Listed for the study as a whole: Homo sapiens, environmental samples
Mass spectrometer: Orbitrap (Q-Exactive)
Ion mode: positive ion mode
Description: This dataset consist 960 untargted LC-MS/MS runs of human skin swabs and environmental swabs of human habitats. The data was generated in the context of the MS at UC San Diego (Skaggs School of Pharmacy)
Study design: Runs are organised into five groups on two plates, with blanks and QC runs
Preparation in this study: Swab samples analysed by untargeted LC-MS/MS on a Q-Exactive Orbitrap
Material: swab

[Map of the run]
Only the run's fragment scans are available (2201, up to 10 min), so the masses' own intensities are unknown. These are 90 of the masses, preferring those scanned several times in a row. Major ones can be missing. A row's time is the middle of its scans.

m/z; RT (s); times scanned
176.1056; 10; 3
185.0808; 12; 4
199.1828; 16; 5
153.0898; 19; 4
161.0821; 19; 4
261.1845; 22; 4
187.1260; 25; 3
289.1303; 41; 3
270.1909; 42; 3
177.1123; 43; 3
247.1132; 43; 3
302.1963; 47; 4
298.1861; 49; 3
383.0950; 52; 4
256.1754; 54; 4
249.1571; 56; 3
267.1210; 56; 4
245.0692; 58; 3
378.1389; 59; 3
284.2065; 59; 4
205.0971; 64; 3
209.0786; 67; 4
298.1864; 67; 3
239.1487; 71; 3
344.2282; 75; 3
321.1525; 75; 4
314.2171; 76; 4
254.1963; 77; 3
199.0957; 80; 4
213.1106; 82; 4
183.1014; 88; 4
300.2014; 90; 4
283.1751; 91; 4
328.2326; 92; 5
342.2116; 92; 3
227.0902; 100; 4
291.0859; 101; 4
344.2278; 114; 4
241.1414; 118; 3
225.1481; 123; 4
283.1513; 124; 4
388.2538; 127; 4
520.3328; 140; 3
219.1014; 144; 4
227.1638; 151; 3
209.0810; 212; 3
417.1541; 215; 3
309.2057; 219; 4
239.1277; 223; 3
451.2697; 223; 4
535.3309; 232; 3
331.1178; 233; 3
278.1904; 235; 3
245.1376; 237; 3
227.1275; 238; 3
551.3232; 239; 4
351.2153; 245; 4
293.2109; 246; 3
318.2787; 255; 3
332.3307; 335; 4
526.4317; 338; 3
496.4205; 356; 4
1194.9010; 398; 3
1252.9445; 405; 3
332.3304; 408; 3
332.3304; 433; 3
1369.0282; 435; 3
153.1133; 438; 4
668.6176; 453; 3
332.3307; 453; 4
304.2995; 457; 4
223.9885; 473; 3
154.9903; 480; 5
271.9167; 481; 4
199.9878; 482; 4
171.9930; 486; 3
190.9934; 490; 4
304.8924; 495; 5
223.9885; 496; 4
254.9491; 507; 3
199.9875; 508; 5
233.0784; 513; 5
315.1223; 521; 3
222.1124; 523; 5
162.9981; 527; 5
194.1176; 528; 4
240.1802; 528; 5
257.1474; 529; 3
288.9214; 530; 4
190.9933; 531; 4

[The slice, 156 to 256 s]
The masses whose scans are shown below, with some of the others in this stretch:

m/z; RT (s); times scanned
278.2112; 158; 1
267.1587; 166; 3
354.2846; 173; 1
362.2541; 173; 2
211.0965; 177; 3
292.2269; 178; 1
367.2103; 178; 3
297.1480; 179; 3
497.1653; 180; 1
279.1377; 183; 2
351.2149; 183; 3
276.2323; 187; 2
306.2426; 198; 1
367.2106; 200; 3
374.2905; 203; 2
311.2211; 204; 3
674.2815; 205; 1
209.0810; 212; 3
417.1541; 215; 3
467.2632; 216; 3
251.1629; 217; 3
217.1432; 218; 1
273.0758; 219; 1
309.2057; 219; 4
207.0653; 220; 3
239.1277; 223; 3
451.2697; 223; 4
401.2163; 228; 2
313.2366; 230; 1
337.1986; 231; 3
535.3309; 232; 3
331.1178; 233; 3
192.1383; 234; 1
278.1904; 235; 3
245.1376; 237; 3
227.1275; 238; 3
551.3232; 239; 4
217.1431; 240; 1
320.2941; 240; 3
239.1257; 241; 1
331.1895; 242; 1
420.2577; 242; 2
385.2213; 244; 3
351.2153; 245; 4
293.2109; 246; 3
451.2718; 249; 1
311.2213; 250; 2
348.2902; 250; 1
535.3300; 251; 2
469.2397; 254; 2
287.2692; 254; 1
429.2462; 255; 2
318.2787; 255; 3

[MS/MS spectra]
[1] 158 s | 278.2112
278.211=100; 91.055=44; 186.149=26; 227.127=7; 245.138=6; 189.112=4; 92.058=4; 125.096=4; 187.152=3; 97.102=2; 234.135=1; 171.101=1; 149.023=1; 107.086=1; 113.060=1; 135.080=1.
C17H28NO2+; most likely C17H28NO2 as [M]+. No structure assigned. Estimated probability 0.92.
Structure candidates for C17H28NO2 [M]+, most likely first:
20% C[N+](C)(CCCCCCCC(=O)O)Cc1ccccc1 (in silico)
80% none of these
Peaks:
278.211: precursor
186.149: C10H20NO2+ (C7H8 lost)
125.096: C8H13O+
91.055: C7H7+

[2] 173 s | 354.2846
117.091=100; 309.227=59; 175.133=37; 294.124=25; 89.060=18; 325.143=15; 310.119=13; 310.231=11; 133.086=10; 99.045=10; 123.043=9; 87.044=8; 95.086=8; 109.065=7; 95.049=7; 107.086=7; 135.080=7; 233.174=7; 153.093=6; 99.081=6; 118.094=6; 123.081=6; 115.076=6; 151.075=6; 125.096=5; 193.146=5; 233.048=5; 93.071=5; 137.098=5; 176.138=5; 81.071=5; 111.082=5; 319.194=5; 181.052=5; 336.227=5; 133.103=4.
C17H40NO6+; most likely C17H36O6 as [M+NH4]+. No structure assigned. Estimated probability 0.91.
Structure candidates for C17H36O6 [M+NH4]+, most likely first:
17% CCOCC(C)OCC(C)OCC(C)OCC(C)OCC(C)O
5% CCOC(C)COC(C)COC(C)COC(C)COC(C)CO
78% none of these
Peaks:
309.227: C15H33O6+ (C2H7N lost)
175.133: C9H19O3+
151.075: C9H11O2+
135.080: C9H11O+
125.096: C8H13O+
123.081: C8H11O+
117.091: C6H13O2+
115.076: C6H11O2+
109.065: C7H9O+
107.086: C8H11+
99.081: C6H11O+
95.086: C7H11+
95.049: C6H7O+
89.060: C4H9O2+
87.044: C4H7O2+

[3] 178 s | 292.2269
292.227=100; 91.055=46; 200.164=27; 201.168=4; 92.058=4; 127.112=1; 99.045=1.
C18H30NO2+; most likely C18H30NO2 as [M]+. No structure assigned. Estimated probability 0.95.
Structure candidates for C18H30NO2 [M]+, most likely first:
21% C[N+](C)(CCCCCCCCC(=O)O)Cc1ccccc1 (in silico)
79% none of these
Peaks:
292.227: precursor
200.164: C11H22NO2+ (C7H8 lost)
91.055: C7H7+

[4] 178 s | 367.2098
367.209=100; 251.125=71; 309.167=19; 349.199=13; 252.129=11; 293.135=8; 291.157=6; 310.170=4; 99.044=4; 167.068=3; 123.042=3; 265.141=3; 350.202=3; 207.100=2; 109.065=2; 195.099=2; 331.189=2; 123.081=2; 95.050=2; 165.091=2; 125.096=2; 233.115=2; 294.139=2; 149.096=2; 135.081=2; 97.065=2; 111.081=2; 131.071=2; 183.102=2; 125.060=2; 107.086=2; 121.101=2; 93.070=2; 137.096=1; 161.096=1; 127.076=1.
Composition C18H32NaO6+; not identified further. This ion alone may not settle the call. Estimated probability 0.92.
Peaks:
367.209: precursor
349.199: C18H30NaO5+ (H2O lost)
309.167: C15H26NaO5+ (C3H6O lost)
293.135: C14H22NaO5+ (C4H10O lost)
291.157: C15H24NaO4+ (C3H8O2 lost)
265.141: C13H22NaO4+
251.125: C12H20NaO4+
167.068: C7H12NaO3+
123.042: C5H8NaO2+
99.044: C5H7O2+

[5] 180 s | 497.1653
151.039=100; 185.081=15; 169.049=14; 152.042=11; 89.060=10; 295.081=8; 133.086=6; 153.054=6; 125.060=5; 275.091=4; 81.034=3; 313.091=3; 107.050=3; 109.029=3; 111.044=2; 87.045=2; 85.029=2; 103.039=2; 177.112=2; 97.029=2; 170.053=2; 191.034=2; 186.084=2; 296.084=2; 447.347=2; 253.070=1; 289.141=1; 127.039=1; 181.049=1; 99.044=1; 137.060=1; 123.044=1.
Composition C23H29O12+; not identified further. Estimated probability 1.00.
Peaks:
295.081: C14H15O7+
185.081: C9H13O4+
169.049: C8H9O4+
153.054: C8H9O3+
151.039: C8H7O3+
125.060: C7H9O2+
89.060: C4H9O2+

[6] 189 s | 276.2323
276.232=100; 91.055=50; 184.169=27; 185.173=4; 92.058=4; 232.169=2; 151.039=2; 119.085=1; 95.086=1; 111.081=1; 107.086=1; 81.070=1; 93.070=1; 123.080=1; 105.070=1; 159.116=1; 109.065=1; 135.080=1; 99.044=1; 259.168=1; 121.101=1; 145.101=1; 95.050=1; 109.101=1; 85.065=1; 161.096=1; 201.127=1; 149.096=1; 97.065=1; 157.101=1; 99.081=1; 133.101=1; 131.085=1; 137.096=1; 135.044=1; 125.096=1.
C18H30NO+; most likely C18H30NO as [M]+. No structure assigned. Estimated probability 0.93.
Structure candidates for C18H30NO [M]+, most likely first:
21% CC(=O)CCCCCCC[N+](C)(C)Cc1ccccc1 (in silico)
79% none of these
Peaks:
276.232: precursor
232.169: C15H22NO+ (C3H8 lost)
184.169: C11H22NO+ (C7H8 lost)
91.055: C7H7+

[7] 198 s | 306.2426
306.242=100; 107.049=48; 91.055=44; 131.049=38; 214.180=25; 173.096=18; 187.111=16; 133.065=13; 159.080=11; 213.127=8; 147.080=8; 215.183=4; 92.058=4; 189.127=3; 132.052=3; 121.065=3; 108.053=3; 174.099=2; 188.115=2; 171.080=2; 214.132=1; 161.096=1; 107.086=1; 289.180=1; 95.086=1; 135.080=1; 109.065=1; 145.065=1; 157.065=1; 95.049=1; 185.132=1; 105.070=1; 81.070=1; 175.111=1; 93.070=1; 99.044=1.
C19H32NO2+; most likely C19H32NO2 as [M]+. No structure assigned. Estimated probability 0.92.
Structure candidates for C19H32NO2 [M]+, most likely first:
14% C[N+](C)(CCCCCCCCCC(=O)O)Cc1ccccc1 (in silico)
86% none of these
Peaks:
306.242: precursor
214.180: C12H24NO2+ (C7H8 lost)
189.127: C13H17O+
159.080: C11H11O+
147.080: C10H11O+
133.065: C9H9O+
131.049: C9H7O+
121.065: C8H9O+
107.049: C7H7O+
91.055: C7H7+

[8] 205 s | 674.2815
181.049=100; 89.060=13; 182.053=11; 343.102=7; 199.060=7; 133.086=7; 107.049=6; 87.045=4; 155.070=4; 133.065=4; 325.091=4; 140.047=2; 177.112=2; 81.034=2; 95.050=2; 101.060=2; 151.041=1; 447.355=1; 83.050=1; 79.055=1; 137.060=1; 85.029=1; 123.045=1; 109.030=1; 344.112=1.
C34H44NO13+; most likely C34H40O13 as [M+NH4]+. No structure assigned. Estimated probability 0.99. Likely class: Tannins.
Structure candidates for C34H40O13 [M+NH4]+, most likely first:
22% COc1cc(C(=O)OCC2OC(OC(CCc3ccc(O)cc3)CC(=O)CCc3ccc(O)cc3)C(O)C(O)C2O)cc(OC)c1O (in silico)
78% none of these
Peaks:
343.102: C15H19O9+
199.060: C9H11O5+
181.049: C9H9O4+
155.070: C8H11O3+
107.049: C7H7O+
89.060: C4H9O2+
87.045: C4H7O2+

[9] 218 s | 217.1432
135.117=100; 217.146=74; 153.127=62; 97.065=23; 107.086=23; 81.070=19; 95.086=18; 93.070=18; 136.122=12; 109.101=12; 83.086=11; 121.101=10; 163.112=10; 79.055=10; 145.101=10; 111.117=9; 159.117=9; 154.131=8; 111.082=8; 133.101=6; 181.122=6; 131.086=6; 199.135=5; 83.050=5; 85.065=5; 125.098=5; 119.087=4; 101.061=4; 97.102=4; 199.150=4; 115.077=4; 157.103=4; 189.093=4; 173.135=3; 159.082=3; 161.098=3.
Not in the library, but it fragments like Dodecanedioic acid (O=C(O)CCCCCCCCCCC(=O)O) offset by -14.0157 = -CH2. (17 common, 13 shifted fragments) That gives C11H20O4 ([M+H]+). Likely change: one CH2 fewer (demethylated form or lower homolog). Treat the relationship as a lead only.
Peaks:
181.122: C11H17O2+ (2 H2O lost)
163.112: C11H15O+ (3 H2O lost)
153.127: C10H17O+ (CH2O2 + H2O lost)
145.101: C11H13+
135.117: C10H15+
131.086: C10H11+
121.101: C9H13+
111.117: C8H15+
109.101: C8H13+
107.086: C8H11+
97.065: C6H9O+
95.086: C7H11+
93.070: C7H9+
85.065: C5H9O+
83.086: C6H11+
83.050: C5H7O+
81.070: C6H9+
79.055: C6H7+

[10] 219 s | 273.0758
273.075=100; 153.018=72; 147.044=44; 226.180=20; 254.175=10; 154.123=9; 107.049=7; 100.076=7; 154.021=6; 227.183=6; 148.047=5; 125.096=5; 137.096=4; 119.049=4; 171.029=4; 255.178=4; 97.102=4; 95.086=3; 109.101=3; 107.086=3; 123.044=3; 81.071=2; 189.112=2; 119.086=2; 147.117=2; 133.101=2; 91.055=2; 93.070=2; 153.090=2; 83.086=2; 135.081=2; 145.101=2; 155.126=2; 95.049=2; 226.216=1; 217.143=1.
C15H13O5+; most likely C15H12O5 as [M+H]+. No structure assigned. Estimated probability 0.98.
Structure candidates for C15H12O5 [M+H]+, most likely first:
14% naringenin, O=C1CC(c2ccc(O)cc2)Oc2cc(O)cc(O)c21
6% Naringenin chalcone, O=C(C=Cc1ccc(O)cc1)c1c(O)cc(O)cc1O
80% none of these
Peaks:
273.075: precursor
171.029: C7H7O5+
153.018: C7H5O4+
147.044: C9H7O2+
119.049: C8H7O+
107.049: C7H7O+

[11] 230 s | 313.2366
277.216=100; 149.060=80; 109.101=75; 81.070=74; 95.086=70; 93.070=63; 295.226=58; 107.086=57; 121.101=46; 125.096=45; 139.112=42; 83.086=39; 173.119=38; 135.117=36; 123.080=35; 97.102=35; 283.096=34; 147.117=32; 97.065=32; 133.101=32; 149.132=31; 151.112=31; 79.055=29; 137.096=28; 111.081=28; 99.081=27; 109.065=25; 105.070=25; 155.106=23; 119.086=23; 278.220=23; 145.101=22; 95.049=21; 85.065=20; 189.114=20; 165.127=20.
Composition C18H33O4+; not identified further. Estimated probability 1.00.
Peaks:
295.226: C18H31O3+ (H2O lost)
277.216: C18H29O2+ (2 H2O lost)
165.127: C11H17O+
155.106: C9H15O2+
151.112: C10H15O+
149.132: C11H17+
149.060: C9H9O2+
147.117: C11H15+
145.101: C11H13+
139.112: C9H15O+
137.096: C9H13O+
135.117: C10H15+
125.096: C8H13O+
123.080: C8H11O+
121.101: C9H13+
119.086: C9H11+
111.081: C7H11O+
109.101: C8H13+
109.065: C7H9O+
107.086: C8H11+
105.070: C8H9+
99.081: C6H11O+
97.102: C7H13+
97.065: C6H9O+
95.086: C7H11+
95.049: C6H7O+
93.070: C7H9+
85.065: C5H9O+
83.086: C6H11+
81.070: C6H9+

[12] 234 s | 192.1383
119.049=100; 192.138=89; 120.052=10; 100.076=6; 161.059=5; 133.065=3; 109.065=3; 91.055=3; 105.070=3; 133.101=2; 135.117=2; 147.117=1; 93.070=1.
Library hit: DEET; C12H17NO; [M+H]+; CCN(CC)C(=O)c1cccc(C)c1.
Peaks:
192.138: precursor
119.049: C8H7O+ from *C(=O)c1cccc(C)c1
109.065: C7H9O+ (C5H9N lost)
100.076: C5H10NO+ from *C(=O)N(CC)CC
91.055: C7H7+ from *c1cccc(C)c1

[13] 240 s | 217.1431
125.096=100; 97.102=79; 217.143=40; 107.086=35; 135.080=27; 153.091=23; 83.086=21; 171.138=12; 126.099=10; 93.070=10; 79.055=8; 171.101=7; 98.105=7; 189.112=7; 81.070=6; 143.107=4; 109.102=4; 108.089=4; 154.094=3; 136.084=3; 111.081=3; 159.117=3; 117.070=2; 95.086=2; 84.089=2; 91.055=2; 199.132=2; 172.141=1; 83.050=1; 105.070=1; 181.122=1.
[M+H]+ of C11H20O4; best candidate, uncertain: azelaic acid monoethyl ester, CCOC(=O)CCCCCCCC(=O)O. Estimated probability 0.55.
Structure candidates for C11H20O4 [M+H]+, most likely first:
55% azelaic acid monoethyl ester, CCOC(=O)CCCCCCCC(=O)O
3% Undecanedioic acid, O=C(O)CCCCCCCCCC(=O)O
42% none of these
Peaks:
217.143: precursor
189.112: C9H17O4+ (C2H4 lost)
171.138: C10H19O2+ (CH2O2 lost)
171.101: C9H15O3+ (C2H6O lost)
153.091: C9H13O2+
143.107: C8H15O2+ (C3H6O2 lost)
135.080: C9H11O+
125.096: C8H13O+ (C3H8O3 lost)
107.086: C8H11+
97.102: C7H13+
93.070: C7H9+
83.086: C6H11+
81.070: C6H9+
79.055: C6H7+

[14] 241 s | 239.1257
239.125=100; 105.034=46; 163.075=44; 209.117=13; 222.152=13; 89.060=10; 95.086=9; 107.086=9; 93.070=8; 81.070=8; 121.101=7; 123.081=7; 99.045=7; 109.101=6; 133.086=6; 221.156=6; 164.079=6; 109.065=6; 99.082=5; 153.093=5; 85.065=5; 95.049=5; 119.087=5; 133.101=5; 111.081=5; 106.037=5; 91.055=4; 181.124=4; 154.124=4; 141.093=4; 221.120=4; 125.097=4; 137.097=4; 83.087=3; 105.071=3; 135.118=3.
Comes out with scan 13, and together they fit one molecule, C11H20O4, as [M+H]+ there and [M+Na]+ here. So this ion is probably C11H20NaO4+.
Peaks:
239.125: precursor
123.081: C8H11O+
121.101: C9H13+
111.081: C7H11O+
109.101: C8H13+
109.065: C7H9O+
107.086: C8H11+
105.034: C7H5O+
95.086: C7H11+
95.049: C6H7O+
93.070: C7H9+
91.055: C7H7+
89.060: C4H9O2+
85.065: C5H9O+
81.070: C6H9+

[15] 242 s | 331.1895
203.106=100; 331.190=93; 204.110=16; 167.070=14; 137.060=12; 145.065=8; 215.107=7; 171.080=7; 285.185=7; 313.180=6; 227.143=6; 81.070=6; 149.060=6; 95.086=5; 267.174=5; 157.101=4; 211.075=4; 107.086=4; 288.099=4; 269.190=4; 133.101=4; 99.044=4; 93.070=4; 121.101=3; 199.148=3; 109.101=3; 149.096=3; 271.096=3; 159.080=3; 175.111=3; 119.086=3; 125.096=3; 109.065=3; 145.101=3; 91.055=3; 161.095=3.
Composition C20H27O4+; not identified further. Estimated probability 1.00.
Peaks:
331.190: precursor
313.180: C20H25O3+ (H2O lost)
285.185: C19H25O2+ (CH2O2 lost)
267.174: C19H23O+ (CH2O2 + H2O lost)
227.143: C16H19O+
215.107: C14H15O2+
203.106: C13H15O2+
171.080: C12H11O+
167.070: C9H11O3+
157.101: C12H13+
149.060: C9H9O2+
145.065: C10H9O+
137.060: C8H9O2+
107.086: C8H11+
95.086: C7H11+
81.070: C6H9+

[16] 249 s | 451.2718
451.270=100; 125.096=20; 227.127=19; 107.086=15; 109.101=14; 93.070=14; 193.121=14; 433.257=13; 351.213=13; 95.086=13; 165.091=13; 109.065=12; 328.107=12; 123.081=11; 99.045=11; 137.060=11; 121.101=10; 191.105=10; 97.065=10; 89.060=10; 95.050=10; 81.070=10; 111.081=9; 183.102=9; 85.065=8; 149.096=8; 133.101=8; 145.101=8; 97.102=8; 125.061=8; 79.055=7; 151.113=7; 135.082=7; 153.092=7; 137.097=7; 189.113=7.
Composition C25H39O7+; not identified further. Estimated probability 0.93.
Peaks:
451.270: precursor
433.257: C25H37O6+ (H2O lost)
227.127: C12H19O4+
189.113: C9H17O4+
183.102: C10H15O3+
165.091: C10H13O2+
151.113: C10H15O+
149.096: C10H13O+
145.101: C11H13+
137.097: C9H13O+
137.060: C8H9O2+
135.082: C9H11O+
125.096: C8H13O+
125.061: C7H9O2+
123.081: C8H11O+
121.101: C9H13+
111.081: C7H11O+
109.101: C8H13+
109.065: C7H9O+
107.086: C8H11+
99.045: C5H7O2+
97.102: C7H13+
97.065: C6H9O+
95.086: C7H11+
95.050: C6H7O+
93.070: C7H9+
85.065: C5H9O+
81.070: C6H9+
79.055: C6H7+

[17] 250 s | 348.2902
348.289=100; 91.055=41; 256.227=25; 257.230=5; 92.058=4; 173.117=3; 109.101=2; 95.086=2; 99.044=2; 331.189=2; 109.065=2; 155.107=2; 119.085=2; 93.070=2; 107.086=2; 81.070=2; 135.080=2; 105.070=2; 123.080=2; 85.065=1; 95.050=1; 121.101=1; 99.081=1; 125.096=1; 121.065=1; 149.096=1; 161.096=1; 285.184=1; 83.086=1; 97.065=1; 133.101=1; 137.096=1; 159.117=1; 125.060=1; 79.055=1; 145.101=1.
C22H38NO2+; most likely C22H38NO2 as [M]+. No structure assigned. Estimated probability 0.95.
Structure candidates for C22H38NO2 [M]+, most likely first:
19% C[N+](C)(CCCCCCCCCCCCC(=O)O)Cc1ccccc1 (in silico)
81% none of these
Peaks:
348.289: precursor
256.227: C15H30NO2+ (C7H8 lost)
155.107: C9H15O2+
119.085: C9H11+
109.101: C8H13+
109.065: C7H9O+
99.044: C5H7O2+
95.086: C7H11+
93.070: C7H9+
91.055: C7H7+

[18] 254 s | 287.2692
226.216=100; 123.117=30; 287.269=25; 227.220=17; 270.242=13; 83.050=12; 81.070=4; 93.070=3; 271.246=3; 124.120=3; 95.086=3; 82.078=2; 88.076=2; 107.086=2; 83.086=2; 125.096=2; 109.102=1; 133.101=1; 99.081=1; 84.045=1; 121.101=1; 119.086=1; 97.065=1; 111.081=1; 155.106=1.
C16H35N2O2+; most likely C16H34N2O2 as [M+H]+. No structure assigned. Estimated probability 0.99.
Structure candidates for C16H34N2O2 [M+H]+, most likely first:
24% N-[2-(2-hydroxyethylamino)ethyl]dodecanamide, CCCCCCCCCCCC(=O)NCCNCCO
76% none of these
Peaks:
287.269: precursor
270.242: C16H32NO2+ (NH3 lost)
226.216: C14H28NO+ (C2H7NO lost)
123.117: C9H15+
83.050: C5H7O+
81.070: C6H9+

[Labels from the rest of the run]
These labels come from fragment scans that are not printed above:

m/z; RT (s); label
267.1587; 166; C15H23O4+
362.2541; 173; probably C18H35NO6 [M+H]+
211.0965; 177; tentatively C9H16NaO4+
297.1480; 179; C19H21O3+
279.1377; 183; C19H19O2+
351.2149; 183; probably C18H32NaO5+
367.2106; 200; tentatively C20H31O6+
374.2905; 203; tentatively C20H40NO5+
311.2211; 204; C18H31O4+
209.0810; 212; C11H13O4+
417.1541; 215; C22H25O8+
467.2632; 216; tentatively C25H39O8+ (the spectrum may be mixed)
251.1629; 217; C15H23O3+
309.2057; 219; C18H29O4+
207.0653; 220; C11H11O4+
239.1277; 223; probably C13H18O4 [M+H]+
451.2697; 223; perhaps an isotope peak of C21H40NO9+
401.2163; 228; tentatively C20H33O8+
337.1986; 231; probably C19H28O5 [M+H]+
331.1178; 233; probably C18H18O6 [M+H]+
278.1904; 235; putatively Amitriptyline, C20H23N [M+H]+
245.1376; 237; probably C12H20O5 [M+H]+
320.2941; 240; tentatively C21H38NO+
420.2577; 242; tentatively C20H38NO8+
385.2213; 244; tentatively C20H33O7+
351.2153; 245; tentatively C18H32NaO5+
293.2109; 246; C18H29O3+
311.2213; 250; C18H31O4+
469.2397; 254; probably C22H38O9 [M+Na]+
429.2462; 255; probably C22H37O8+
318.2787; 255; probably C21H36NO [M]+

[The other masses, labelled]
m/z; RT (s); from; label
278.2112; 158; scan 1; probably C17H28NO2 [M]+
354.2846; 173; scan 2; probably C17H36O6 [M+NH4]+
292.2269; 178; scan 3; probably C18H30NO2 [M]+
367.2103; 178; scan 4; probably C18H32NaO6+
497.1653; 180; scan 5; C23H29O12+
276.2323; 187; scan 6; probably C18H30NO [M]+
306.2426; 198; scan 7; probably C19H32NO2 [M]+
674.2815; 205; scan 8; probably C34H40O13 [M+NH4]+
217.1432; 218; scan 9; probably C11H20O4 [M+H]+
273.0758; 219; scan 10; probably C15H12O5 [M+H]+
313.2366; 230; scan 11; C18H33O4+
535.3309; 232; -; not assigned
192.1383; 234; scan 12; putatively DEET, C12H17NO [M+H]+
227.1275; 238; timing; probably [M+H-H2O]+ of the molecule that gives 245.1376 (C12H20O5)
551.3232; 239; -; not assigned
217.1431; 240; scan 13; tentatively azelaic acid monoethyl ester, C11H20O4 [M+H]+
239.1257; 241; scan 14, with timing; probably [M+Na]+ of the molecule that gives 217.1431 (tentatively azelaic acid monoethyl ester)
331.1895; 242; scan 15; C20H27O4+
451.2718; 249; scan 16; C25H39O7+
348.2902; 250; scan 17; probably C22H38NO2 [M]+
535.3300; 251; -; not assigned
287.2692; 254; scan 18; probably C16H34N2O2 [M+H]+

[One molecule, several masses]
- At 237 s, 2 masses probably come from one molecule, C12H20O5: 245.1376 [M+H]+ and 227.1275 [M+H-H2O]+.
- At 240 s, 2 masses probably come from one molecule, tentatively azelaic acid monoethyl ester (C11H20O4): 217.1431 [M+H]+ and 239.1257 [M+Na]+.